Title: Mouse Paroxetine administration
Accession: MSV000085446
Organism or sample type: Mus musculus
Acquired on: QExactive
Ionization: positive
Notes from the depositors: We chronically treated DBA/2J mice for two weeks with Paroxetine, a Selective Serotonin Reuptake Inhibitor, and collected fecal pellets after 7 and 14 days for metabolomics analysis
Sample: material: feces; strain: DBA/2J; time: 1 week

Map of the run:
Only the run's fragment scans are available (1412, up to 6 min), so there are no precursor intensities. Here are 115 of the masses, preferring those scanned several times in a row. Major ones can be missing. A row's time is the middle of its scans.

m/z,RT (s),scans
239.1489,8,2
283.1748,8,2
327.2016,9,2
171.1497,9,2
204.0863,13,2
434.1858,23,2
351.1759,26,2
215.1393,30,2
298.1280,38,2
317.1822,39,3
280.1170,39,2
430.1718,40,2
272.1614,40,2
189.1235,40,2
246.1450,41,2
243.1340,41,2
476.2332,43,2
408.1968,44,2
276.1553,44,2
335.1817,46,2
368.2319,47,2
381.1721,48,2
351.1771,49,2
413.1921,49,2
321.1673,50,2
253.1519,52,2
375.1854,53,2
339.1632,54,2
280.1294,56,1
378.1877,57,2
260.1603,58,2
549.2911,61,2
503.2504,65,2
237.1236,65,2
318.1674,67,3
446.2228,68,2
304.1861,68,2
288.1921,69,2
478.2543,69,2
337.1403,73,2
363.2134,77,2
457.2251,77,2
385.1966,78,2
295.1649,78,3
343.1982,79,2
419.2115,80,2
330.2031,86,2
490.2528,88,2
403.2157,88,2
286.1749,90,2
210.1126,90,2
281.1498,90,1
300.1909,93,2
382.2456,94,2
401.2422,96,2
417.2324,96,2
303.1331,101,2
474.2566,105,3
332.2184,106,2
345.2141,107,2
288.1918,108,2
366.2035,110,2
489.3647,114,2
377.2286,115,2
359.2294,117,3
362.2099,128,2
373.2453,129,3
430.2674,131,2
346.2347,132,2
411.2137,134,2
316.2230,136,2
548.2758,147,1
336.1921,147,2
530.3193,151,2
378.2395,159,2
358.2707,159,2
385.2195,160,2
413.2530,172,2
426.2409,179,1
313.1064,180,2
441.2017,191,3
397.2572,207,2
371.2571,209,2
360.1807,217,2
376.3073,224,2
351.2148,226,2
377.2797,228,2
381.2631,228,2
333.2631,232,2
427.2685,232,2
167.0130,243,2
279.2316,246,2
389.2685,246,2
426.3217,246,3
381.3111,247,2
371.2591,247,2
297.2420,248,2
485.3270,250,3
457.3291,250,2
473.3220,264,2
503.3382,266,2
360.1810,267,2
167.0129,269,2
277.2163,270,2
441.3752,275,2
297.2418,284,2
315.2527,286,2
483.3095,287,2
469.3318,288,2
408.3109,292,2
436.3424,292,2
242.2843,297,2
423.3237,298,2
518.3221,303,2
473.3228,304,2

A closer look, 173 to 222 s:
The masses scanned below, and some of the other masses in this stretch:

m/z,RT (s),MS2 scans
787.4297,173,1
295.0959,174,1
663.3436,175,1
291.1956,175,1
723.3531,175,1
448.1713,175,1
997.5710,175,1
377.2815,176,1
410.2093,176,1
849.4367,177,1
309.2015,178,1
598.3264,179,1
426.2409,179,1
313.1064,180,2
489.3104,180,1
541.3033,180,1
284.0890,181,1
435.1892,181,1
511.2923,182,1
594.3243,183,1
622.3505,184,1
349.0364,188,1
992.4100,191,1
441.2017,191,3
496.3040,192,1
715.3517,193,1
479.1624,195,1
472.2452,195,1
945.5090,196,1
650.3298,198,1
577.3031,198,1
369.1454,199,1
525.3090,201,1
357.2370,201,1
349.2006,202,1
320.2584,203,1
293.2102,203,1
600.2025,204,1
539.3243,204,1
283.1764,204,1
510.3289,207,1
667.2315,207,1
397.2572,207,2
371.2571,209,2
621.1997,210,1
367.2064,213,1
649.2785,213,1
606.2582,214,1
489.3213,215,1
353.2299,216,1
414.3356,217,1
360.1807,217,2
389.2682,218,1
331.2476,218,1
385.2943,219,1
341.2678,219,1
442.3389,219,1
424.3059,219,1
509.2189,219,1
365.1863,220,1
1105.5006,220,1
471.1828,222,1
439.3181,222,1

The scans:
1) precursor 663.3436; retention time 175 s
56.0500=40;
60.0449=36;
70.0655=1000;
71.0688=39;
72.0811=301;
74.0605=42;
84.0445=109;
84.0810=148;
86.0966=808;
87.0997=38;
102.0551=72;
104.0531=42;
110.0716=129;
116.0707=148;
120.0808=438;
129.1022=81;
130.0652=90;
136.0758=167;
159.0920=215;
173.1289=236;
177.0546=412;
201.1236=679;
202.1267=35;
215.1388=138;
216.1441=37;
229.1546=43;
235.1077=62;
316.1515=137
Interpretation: Low-mass fragments fit 130.0652 C9H8N+, 116.0707 C5H10NO2+, 102.0551 C4H8NO2+, 86.0966 C5H12N+, 84.0810 C5H10N+, 84.0445 C4H6NO+, 72.0811 C4H10N+, 70.0655 C4H8N+. Formula: undetermined. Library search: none.

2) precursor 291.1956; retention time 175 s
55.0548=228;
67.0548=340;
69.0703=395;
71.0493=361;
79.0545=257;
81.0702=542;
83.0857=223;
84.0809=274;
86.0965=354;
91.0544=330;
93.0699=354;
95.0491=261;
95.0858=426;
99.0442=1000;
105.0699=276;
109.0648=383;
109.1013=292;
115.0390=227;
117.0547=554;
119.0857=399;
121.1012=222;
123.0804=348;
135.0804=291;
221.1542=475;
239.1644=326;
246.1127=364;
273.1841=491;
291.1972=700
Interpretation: Mass differences fit H2O to 273.1841. Low-mass fragments fit 121.1012 C9H13+, 119.0857 C9H11+, 117.0547 C5H9O3+, 115.0390 C5H7O3+, 109.1013 C8H13+, 105.0699 C8H9+, 95.0858 C7H11+, 93.0699 C7H9+, 91.0544 C7H7+, 86.0965 C5H12N+, 84.0809 C5H10N+, 83.0857 C6H11+, 81.0702 C6H9+, 79.0545 C6H7+, 69.0703 C5H9+, 67.0548 C5H7+, 55.0548 C4H7+. Formula: undetermined. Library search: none.

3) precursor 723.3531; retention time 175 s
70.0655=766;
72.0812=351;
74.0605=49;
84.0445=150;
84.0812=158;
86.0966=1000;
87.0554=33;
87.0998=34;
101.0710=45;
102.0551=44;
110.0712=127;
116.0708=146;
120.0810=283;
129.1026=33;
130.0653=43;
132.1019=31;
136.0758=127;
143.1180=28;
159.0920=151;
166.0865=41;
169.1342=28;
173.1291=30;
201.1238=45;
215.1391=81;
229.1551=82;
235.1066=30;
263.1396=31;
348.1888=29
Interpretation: Ion formula probably C33H51N6O12+. Estimated probability 0.68.
Assigned peaks: 70.0655 C4H8N+; 72.0812 C4H10N+; 74.0605 C3H8NO+; 84.0445 C4H6NO+; 84.0812 C5H10N+; 86.0966 C5H12N+; 101.0710 C4H9N2O+; 102.0551 C4H8NO2+; 110.0712 C5H8N3+; 116.0708 C5H10NO2+; 130.0653 C9H8N+; 136.0758 C8H10NO+; 159.0920 C10H11N2+; 166.0865 C9H12NO2+; 201.1238 C9H17N2O3+; 215.1391 C10H19N2O3+; 229.1551 C11H21N2O3+

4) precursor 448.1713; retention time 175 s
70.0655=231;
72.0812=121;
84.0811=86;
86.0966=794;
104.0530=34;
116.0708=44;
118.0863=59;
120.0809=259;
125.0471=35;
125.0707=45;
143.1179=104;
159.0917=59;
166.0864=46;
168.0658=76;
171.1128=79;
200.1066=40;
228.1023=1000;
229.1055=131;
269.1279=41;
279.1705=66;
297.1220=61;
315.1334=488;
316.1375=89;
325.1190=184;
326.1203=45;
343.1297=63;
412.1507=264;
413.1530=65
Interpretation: Mass differences fit 2 H2O to 412.1507. Candidate ion formulas, none certain: C21H26N3O8+, score 0.59. If right, neutral C21H25N3O8, [M+H]+. If C21H26N3O8+: assigned product ions: 412.1507 C21H22N3O6+, 343.1297 C18H19N2O5+, 325.1190 C18H17N2O4+, 315.1334 C17H19N2O4+, 297.1220 C17H17N2O3+, 279.1705 C15H23N2O3+, 269.1279 C16H17N2O2+, 228.1023 C14H14NO2+, 200.1066 C13H14NO+, 171.1128 C8H15N2O2+, 168.0658 C8H10NO3+, 166.0864 C9H12NO2+, 159.0917 C10H11N2+, 143.1179 C7H15N2O+, 125.0707 C6H9N2O+, 118.0863 C5H12NO2+, 116.0708 C5H10NO2+, 86.0966 C5H12N+, 84.0811 C5H10N+, 72.0812 C4H10N+, 70.0655 C4H8N+. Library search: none.

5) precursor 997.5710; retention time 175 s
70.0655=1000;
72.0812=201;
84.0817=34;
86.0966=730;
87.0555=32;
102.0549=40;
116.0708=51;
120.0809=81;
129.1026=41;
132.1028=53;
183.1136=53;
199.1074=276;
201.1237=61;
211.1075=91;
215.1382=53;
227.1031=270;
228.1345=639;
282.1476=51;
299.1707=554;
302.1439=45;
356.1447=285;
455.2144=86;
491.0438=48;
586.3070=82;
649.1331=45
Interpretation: Low-mass fragments fit 132.1028 C6H14NO2+, 116.0708 C5H10NO2+, 86.0966 C5H12N+, 72.0812 C4H10N+, 70.0655 C4H8N+. Formula: undetermined. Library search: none.

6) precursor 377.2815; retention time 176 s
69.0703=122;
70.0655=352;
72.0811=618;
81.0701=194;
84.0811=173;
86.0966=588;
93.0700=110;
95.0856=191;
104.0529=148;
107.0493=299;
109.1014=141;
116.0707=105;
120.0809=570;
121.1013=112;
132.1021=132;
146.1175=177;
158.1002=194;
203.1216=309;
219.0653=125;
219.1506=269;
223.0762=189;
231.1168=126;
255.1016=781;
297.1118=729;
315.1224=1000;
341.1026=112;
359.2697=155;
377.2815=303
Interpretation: Mass differences fit H2O to 359.2697. Low-mass fragments fit 121.1013 C9H13+, 116.0707 C5H10NO2+, 109.1014 C8H13+, 95.0856 C7H11+, 93.0700 C7H9+, 86.0966 C5H12N+, 84.0811 C5H10N+, 81.0701 C6H9+, 72.0811 C4H10N+, 70.0655 C4H8N+, 69.0703 C5H9+. Formula: undetermined. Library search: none.

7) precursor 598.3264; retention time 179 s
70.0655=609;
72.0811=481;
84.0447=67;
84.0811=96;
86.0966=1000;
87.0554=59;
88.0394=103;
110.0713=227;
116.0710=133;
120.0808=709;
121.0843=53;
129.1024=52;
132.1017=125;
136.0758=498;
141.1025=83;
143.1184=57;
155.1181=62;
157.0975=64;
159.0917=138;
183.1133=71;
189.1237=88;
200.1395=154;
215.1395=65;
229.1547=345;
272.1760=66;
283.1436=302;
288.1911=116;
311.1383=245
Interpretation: Ion formula probably C31H44N5O7+. Estimated probability 0.70.
Assigned peaks: 70.0655 C4H8N+; 72.0811 C4H10N+; 84.0447 C4H6NO+; 84.0811 C5H10N+; 86.0966 C5H12N+; 87.0554 C3H7N2O+; 88.0394 C3H6NO2+; 110.0713 C5H8N3+; 116.0710 C5H10NO2+; 132.1017 C6H14NO2+; 136.0758 C8H10NO+; 141.1025 C7H13N2O+; 143.1184 C7H15N2O+; 155.1181 C8H15N2O+; 157.0975 C7H13N2O2+; 159.0917 C10H11N2+; 183.1133 C9H15N2O2+; 189.1237 C8H17N2O3+; 200.1395 C9H18N3O2+; 215.1395 C10H19N2O3+; 229.1547 C11H21N2O3+; 272.1760 C16H22N3O+; 283.1436 C17H19N2O2+; 288.1911 C13H26N3O4+; 311.1383 C18H19N2O3+

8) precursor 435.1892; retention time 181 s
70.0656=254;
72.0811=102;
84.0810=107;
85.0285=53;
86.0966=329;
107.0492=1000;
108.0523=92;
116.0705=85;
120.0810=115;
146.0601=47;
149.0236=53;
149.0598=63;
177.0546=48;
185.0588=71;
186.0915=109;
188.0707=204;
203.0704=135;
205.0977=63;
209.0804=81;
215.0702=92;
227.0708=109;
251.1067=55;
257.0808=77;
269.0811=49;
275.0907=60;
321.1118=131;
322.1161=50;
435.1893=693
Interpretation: Low-mass fragments fit 116.0705 C5H10NO2+, 86.0966 C5H12N+, 85.0285 C4H5O2+, 84.0810 C5H10N+, 72.0811 C4H10N+, 70.0656 C4H8N+. Formula: undetermined. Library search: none.

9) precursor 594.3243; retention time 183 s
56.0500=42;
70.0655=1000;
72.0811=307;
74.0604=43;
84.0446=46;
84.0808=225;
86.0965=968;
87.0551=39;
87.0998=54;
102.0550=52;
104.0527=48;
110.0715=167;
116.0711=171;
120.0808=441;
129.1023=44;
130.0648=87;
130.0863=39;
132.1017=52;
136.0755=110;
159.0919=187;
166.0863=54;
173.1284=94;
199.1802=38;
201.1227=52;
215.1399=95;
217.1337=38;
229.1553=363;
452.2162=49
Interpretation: Low-mass fragments fit 159.0919 C10H11N2+, 130.0648 C9H8N+, 116.0711 C5H10NO2+, 102.0550 C4H8NO2+, 86.0965 C5H12N+, 84.0808 C5H10N+, 72.0811 C4H10N+, 70.0655 C4H8N+. Formula: undetermined. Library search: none.

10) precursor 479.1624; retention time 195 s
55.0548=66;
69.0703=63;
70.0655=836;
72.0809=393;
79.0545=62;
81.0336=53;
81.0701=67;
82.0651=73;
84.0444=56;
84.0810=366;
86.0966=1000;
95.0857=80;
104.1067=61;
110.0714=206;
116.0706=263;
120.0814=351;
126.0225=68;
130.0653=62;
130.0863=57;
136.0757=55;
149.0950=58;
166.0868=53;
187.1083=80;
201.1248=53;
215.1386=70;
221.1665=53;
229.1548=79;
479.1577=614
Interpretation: Low-mass fragments fit 130.0653 C9H8N+, 116.0706 C5H10NO2+, 104.1067 C5H14NO+, 95.0857 C7H11+, 86.0966 C5H12N+, 84.0810 C5H10N+, 84.0444 C4H6NO+, 82.0651 C5H8N+, 81.0701 C6H9+, 79.0545 C6H7+, 72.0809 C4H10N+, 70.0655 C4H8N+, 69.0703 C5H9+, 55.0548 C4H7+. Candidate ion formulas, none certain: C17H27N4O12+, score 0.09. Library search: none.

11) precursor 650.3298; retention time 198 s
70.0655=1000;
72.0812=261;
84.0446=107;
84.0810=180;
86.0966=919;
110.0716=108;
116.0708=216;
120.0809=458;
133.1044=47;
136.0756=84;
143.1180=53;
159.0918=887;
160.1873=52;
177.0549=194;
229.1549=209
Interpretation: Low-mass fragments fit 159.0918 C10H11N2+, 116.0708 C5H10NO2+, 86.0966 C5H12N+, 84.0810 C5H10N+, 84.0446 C4H6NO+, 72.0812 C4H10N+, 70.0655 C4H8N+. Formula: undetermined. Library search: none.

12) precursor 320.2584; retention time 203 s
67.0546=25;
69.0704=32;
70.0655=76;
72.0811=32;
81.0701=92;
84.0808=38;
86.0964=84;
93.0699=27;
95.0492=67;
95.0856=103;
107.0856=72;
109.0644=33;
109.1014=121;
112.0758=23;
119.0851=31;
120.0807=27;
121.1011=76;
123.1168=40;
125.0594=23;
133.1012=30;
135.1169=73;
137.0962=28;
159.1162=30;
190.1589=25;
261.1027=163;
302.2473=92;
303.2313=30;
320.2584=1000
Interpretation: Composition C20H34NO2+; not identified further. Estimated probability 1.00.
Assigned peaks: 67.0546 C5H7+; 69.0704 C5H9+; 81.0701 C6H9+; 93.0699 C7H9+; 95.0492 C6H7O+; 95.0856 C7H11+; 107.0856 C8H11+; 109.0644 C7H9O+; 109.1014 C8H13+; 119.0851 C9H11+; 121.1011 C9H13+; 123.1168 C9H15+; 125.0594 C7H9O2+; 133.1012 C10H13+; 135.1169 C10H15+; 137.0962 C9H13O+; 159.1162 C12H15+; 190.1589 C13H20N+; 302.2473 C20H32NO+ (H2O lost); 303.2313 C20H31O2+ (NH3 lost); 320.2584 C20H34NO2+ precursor

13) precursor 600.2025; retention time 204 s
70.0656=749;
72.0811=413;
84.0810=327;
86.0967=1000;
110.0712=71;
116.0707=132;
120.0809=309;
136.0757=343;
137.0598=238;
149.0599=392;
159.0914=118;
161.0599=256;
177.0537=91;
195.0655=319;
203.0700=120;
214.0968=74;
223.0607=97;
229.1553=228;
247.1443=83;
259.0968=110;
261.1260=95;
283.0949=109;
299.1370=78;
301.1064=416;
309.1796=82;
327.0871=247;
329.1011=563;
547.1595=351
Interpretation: Low-mass fragments fit 159.0914 C10H11N2+, 116.0707 C5H10NO2+, 86.0967 C5H12N+, 84.0810 C5H10N+, 72.0811 C4H10N+, 70.0656 C4H8N+. Candidate ion formulas, none certain: C37H30NO7+, score 0.26. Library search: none.

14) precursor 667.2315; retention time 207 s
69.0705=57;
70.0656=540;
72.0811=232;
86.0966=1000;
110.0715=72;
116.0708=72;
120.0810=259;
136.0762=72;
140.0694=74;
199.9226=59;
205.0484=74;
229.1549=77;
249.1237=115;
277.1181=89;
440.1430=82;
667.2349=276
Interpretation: Low-mass fragments fit 136.0762 C8H10NO+, 116.0708 C5H10NO2+, 86.0966 C5H12N+, 72.0811 C4H10N+, 70.0656 C4H8N+, 69.0705 C5H9+. Candidate ion formulas, none certain: C25H39N4O17+, score 0.09. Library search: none.

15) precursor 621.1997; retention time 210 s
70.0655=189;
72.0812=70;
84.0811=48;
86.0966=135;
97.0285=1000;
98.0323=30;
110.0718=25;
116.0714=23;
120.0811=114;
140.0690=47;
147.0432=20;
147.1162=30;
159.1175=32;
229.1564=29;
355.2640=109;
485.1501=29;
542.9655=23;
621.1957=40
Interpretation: Low-mass fragments fit 86.0966 C5H12N+, 72.0812 C4H10N+, 70.0655 C4H8N+. Formula: undetermined. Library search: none.

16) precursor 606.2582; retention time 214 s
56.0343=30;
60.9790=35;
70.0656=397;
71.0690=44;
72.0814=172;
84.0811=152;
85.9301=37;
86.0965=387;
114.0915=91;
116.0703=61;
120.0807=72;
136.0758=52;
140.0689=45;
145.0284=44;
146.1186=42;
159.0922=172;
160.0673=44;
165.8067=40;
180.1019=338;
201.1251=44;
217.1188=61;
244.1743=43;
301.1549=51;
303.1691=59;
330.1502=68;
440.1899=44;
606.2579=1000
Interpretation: Low-mass fragments fit 146.1186 C7H16NO2+, 116.0703 C5H10NO2+, 86.0965 C5H12N+, 84.0811 C5H10N+, 72.0814 C4H10N+, 70.0656 C4H8N+. Formula: undetermined. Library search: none.

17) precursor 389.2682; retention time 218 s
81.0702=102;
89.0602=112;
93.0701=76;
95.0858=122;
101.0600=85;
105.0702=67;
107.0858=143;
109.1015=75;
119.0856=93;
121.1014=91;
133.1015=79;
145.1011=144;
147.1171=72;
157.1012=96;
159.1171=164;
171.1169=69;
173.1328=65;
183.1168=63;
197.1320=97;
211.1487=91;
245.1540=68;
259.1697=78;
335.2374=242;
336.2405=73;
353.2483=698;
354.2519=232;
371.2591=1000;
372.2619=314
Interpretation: Tentatively 2b-Hydroxycholate, CC(CCC(=O)O)C1CCC2C3C(O)CC4CC(O)C(O)CC4(C)C3CC(O)C12C or a related isomer (C24H40O6, [M+H-2H2O]+). Estimated probability 0.59. Class: Steroids and steroid derivatives.
Assigned peaks: 81.0702 C6H9+; 93.0701 C7H9+; 95.0858 C7H11+; 101.0600 C5H9O2+; 105.0702 C8H9+; 107.0858 C8H11+; 109.1015 C8H13+; 119.0856 C9H11+; 121.1014 C9H13+; 133.1015 C10H13+; 145.1011 C11H13+; 147.1171 C11H15+; 157.1012 C12H13+; 159.1171 C12H15+; 171.1169 C13H15+; 173.1328 C13H17+; 183.1168 C14H15+; 197.1320 C15H17+; 211.1487 C16H19+; 245.1540 C16H21O2+; 259.1697 C17H23O2+; 335.2374 C24H31O+ (3 H2O lost); 353.2483 C24H33O2+ (2 H2O lost); 371.2591 C24H35O3+ (H2O lost)

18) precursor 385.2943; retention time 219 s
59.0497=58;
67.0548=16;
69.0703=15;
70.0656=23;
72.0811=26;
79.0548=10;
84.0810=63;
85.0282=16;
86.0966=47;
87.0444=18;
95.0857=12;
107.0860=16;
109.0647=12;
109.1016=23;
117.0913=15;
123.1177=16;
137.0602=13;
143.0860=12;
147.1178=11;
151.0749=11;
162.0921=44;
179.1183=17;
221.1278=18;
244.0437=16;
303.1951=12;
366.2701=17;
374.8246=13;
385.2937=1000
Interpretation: Low-mass fragments fit 147.1178 C11H15+, 143.0860 C11H11+, 123.1177 C9H15+, 109.1016 C8H13+, 107.0860 C8H11+, 95.0857 C7H11+, 87.0444 C4H7O2+, 86.0966 C5H12N+, 85.0282 C4H5O2+, 84.0810 C5H10N+, 79.0548 C6H7+, 72.0811 C4H10N+, 70.0656 C4H8N+, 69.0703 C5H9+, 67.0548 C5H7+, 59.0497 C3H7O+. Formula: undetermined. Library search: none.

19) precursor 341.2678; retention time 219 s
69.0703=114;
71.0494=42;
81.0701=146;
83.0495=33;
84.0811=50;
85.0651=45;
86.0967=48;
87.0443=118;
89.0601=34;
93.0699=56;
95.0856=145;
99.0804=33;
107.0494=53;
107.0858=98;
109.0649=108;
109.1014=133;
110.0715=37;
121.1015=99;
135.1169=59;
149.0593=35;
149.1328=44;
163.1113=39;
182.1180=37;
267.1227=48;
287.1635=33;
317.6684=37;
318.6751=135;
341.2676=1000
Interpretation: Low-mass fragments fit 149.1328 C11H17+, 135.1169 C10H15+, 121.1015 C9H13+, 109.1014 C8H13+, 107.0858 C8H11+, 95.0856 C7H11+, 93.0699 C7H9+, 89.0601 C4H9O2+, 87.0443 C4H7O2+, 86.0967 C5H12N+, 84.0811 C5H10N+, 83.0495 C5H7O+, 81.0701 C6H9+, 69.0703 C5H9+. Formula: undetermined. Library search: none.

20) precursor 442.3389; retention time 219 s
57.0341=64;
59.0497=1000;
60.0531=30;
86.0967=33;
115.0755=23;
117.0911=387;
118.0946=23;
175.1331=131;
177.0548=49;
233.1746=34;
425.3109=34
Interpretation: [M+NH4]+ of C21H44O8, probably PPG (7), CC(O)COC(C)COC(C)COC(C)COC(C)COC(C)COC(C)CO. Estimated probability 0.85. Class: Organooxygen compounds.
Structure candidates for C21H44O8 [M+NH4]+, most likely first: PPG (7), CC(O)COC(C)COC(C)COC(C)COC(C)COC(C)COC(C)CO, p=0.85; CC(O)COCC(C)OCC(C)OCC(C)OCC(C)OCC(C)OCC(C)O, p=0.03; not listed, p=0.12
Assigned peaks: 57.0341 C3H5O+; 59.0497 C3H7O+; 117.0911 C6H13O2+; 175.1331 C9H19O3+

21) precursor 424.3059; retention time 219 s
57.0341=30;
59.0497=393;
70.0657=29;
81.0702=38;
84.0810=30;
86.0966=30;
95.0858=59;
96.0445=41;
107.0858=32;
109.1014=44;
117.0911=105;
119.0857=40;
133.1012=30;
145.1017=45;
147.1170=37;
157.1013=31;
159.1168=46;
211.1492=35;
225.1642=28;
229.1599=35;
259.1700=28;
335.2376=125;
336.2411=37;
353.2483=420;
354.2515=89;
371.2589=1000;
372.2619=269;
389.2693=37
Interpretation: [M+NH4]+ of C24H38O5; probably 3-Dehydrocholic acid, CC(CCC(=O)O)C1CCC2C3C(O)CC4CC(=O)CCC4(C)C3CC(O)C12C or a near isomer. Estimated probability 0.85. Class: Steroids and steroid derivatives.
Structure candidates for C24H38O5 [M+NH4]+, most likely first: 3-Dehydrocholic acid, CC(CCC(=O)O)C1CCC2C3C(O)CC4CC(=O)CCC4(C)C3CC(O)C12C, p=0.28; not listed, p=0.72
Assigned peaks: 59.0497 C3H7O+; 95.0858 C7H11+; 109.1014 C8H13+; 117.0911 C6H13O2+; 119.0857 C9H11+; 145.1017 C11H13+; 159.1168 C12H15+; 335.2376 C24H31O+; 353.2483 C24H33O2+; 371.2589 C24H35O3+ (2 H2O + NH3 lost)

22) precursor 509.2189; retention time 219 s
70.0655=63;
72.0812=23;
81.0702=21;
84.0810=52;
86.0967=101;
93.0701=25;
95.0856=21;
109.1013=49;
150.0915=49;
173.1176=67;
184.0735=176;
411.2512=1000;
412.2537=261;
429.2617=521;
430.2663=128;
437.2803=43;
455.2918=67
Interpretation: Mass differences fit SO3 to 429.2617. Low-mass fragments fit 86.0967 C5H12N+, 84.0810 C5H10N+, 70.0655 C4H8N+. Formula: undetermined. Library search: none.

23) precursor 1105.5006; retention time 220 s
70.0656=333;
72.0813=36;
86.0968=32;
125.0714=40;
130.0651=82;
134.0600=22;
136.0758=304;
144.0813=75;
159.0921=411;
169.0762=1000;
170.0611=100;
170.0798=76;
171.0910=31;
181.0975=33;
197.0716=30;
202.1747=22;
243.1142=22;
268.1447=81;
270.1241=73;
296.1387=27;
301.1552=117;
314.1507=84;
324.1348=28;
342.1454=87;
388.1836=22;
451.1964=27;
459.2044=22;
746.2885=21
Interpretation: Low-mass fragments fit 144.0813 C10H10N+, 130.0651 C9H8N+, 70.0656 C4H8N+. Formula: undetermined. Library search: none.

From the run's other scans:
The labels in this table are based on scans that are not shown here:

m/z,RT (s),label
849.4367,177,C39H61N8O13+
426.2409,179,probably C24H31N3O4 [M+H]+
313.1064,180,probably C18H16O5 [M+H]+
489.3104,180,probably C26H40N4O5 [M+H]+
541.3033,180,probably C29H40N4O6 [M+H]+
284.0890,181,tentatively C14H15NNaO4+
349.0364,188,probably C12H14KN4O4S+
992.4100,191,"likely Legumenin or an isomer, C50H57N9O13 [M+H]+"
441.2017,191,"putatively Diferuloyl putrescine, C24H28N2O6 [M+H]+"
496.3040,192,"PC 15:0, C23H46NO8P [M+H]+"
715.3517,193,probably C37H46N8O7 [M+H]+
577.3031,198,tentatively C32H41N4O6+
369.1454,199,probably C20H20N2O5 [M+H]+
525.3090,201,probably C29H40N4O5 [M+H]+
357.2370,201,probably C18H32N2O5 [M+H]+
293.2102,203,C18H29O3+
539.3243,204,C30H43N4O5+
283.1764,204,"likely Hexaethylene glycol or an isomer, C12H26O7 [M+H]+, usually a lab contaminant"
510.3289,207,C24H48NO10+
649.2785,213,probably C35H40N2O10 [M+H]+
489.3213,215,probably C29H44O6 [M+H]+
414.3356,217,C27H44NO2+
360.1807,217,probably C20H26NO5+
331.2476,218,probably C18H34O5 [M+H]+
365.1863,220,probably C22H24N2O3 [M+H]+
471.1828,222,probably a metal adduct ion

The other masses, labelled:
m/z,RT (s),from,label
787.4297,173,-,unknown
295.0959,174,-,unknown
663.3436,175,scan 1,unknown
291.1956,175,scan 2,unknown
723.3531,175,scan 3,tentatively C33H51N6O12+
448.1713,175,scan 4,unknown
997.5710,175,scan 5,unknown
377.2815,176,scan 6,unknown
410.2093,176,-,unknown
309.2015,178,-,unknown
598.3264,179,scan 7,tentatively C31H44N5O7+
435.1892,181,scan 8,unknown
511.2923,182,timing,probably [M+Na]+ of the molecule that gives 489.3104 (C26H40N4O5)
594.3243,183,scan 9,unknown
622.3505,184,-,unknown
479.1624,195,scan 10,unknown
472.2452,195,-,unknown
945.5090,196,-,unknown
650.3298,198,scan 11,unknown
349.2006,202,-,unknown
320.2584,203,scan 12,C20H34NO2+
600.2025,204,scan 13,unknown
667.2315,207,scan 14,unknown
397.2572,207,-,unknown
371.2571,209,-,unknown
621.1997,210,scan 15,unknown
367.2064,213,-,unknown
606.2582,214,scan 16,unknown
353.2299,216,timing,probably [M+Na]+ of the molecule that gives 331.2476 (C18H34O5)
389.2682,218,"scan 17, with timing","tentatively 2b-Hydroxycholate or an isomer, C24H40O6 [M+H-2H2O]+, though it may just be [M+H-H2O]+ of the molecule that gives 424.3059 (likely 3-Dehydrocholic acid or an isomer)"
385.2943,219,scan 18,unknown
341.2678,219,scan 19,unknown
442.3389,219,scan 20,"likely PPG (7), C21H44O8 [M+NH4]+, usually a lab contaminant"
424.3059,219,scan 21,"likely 3-Dehydrocholic acid or an isomer, C24H38O5 [M+NH4]+"
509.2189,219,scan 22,unknown
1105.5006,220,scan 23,unknown
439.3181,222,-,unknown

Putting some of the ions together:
- At 180 s, 2 masses probably come from one molecule, C26H40N4O5: 489.3104 [M+H]+ and 511.2923 [M+Na]+.
- At 218 s, 2 masses probably come from one molecule, C18H34O5: 331.2476 [M+H]+ and 353.2299 [M+Na]+.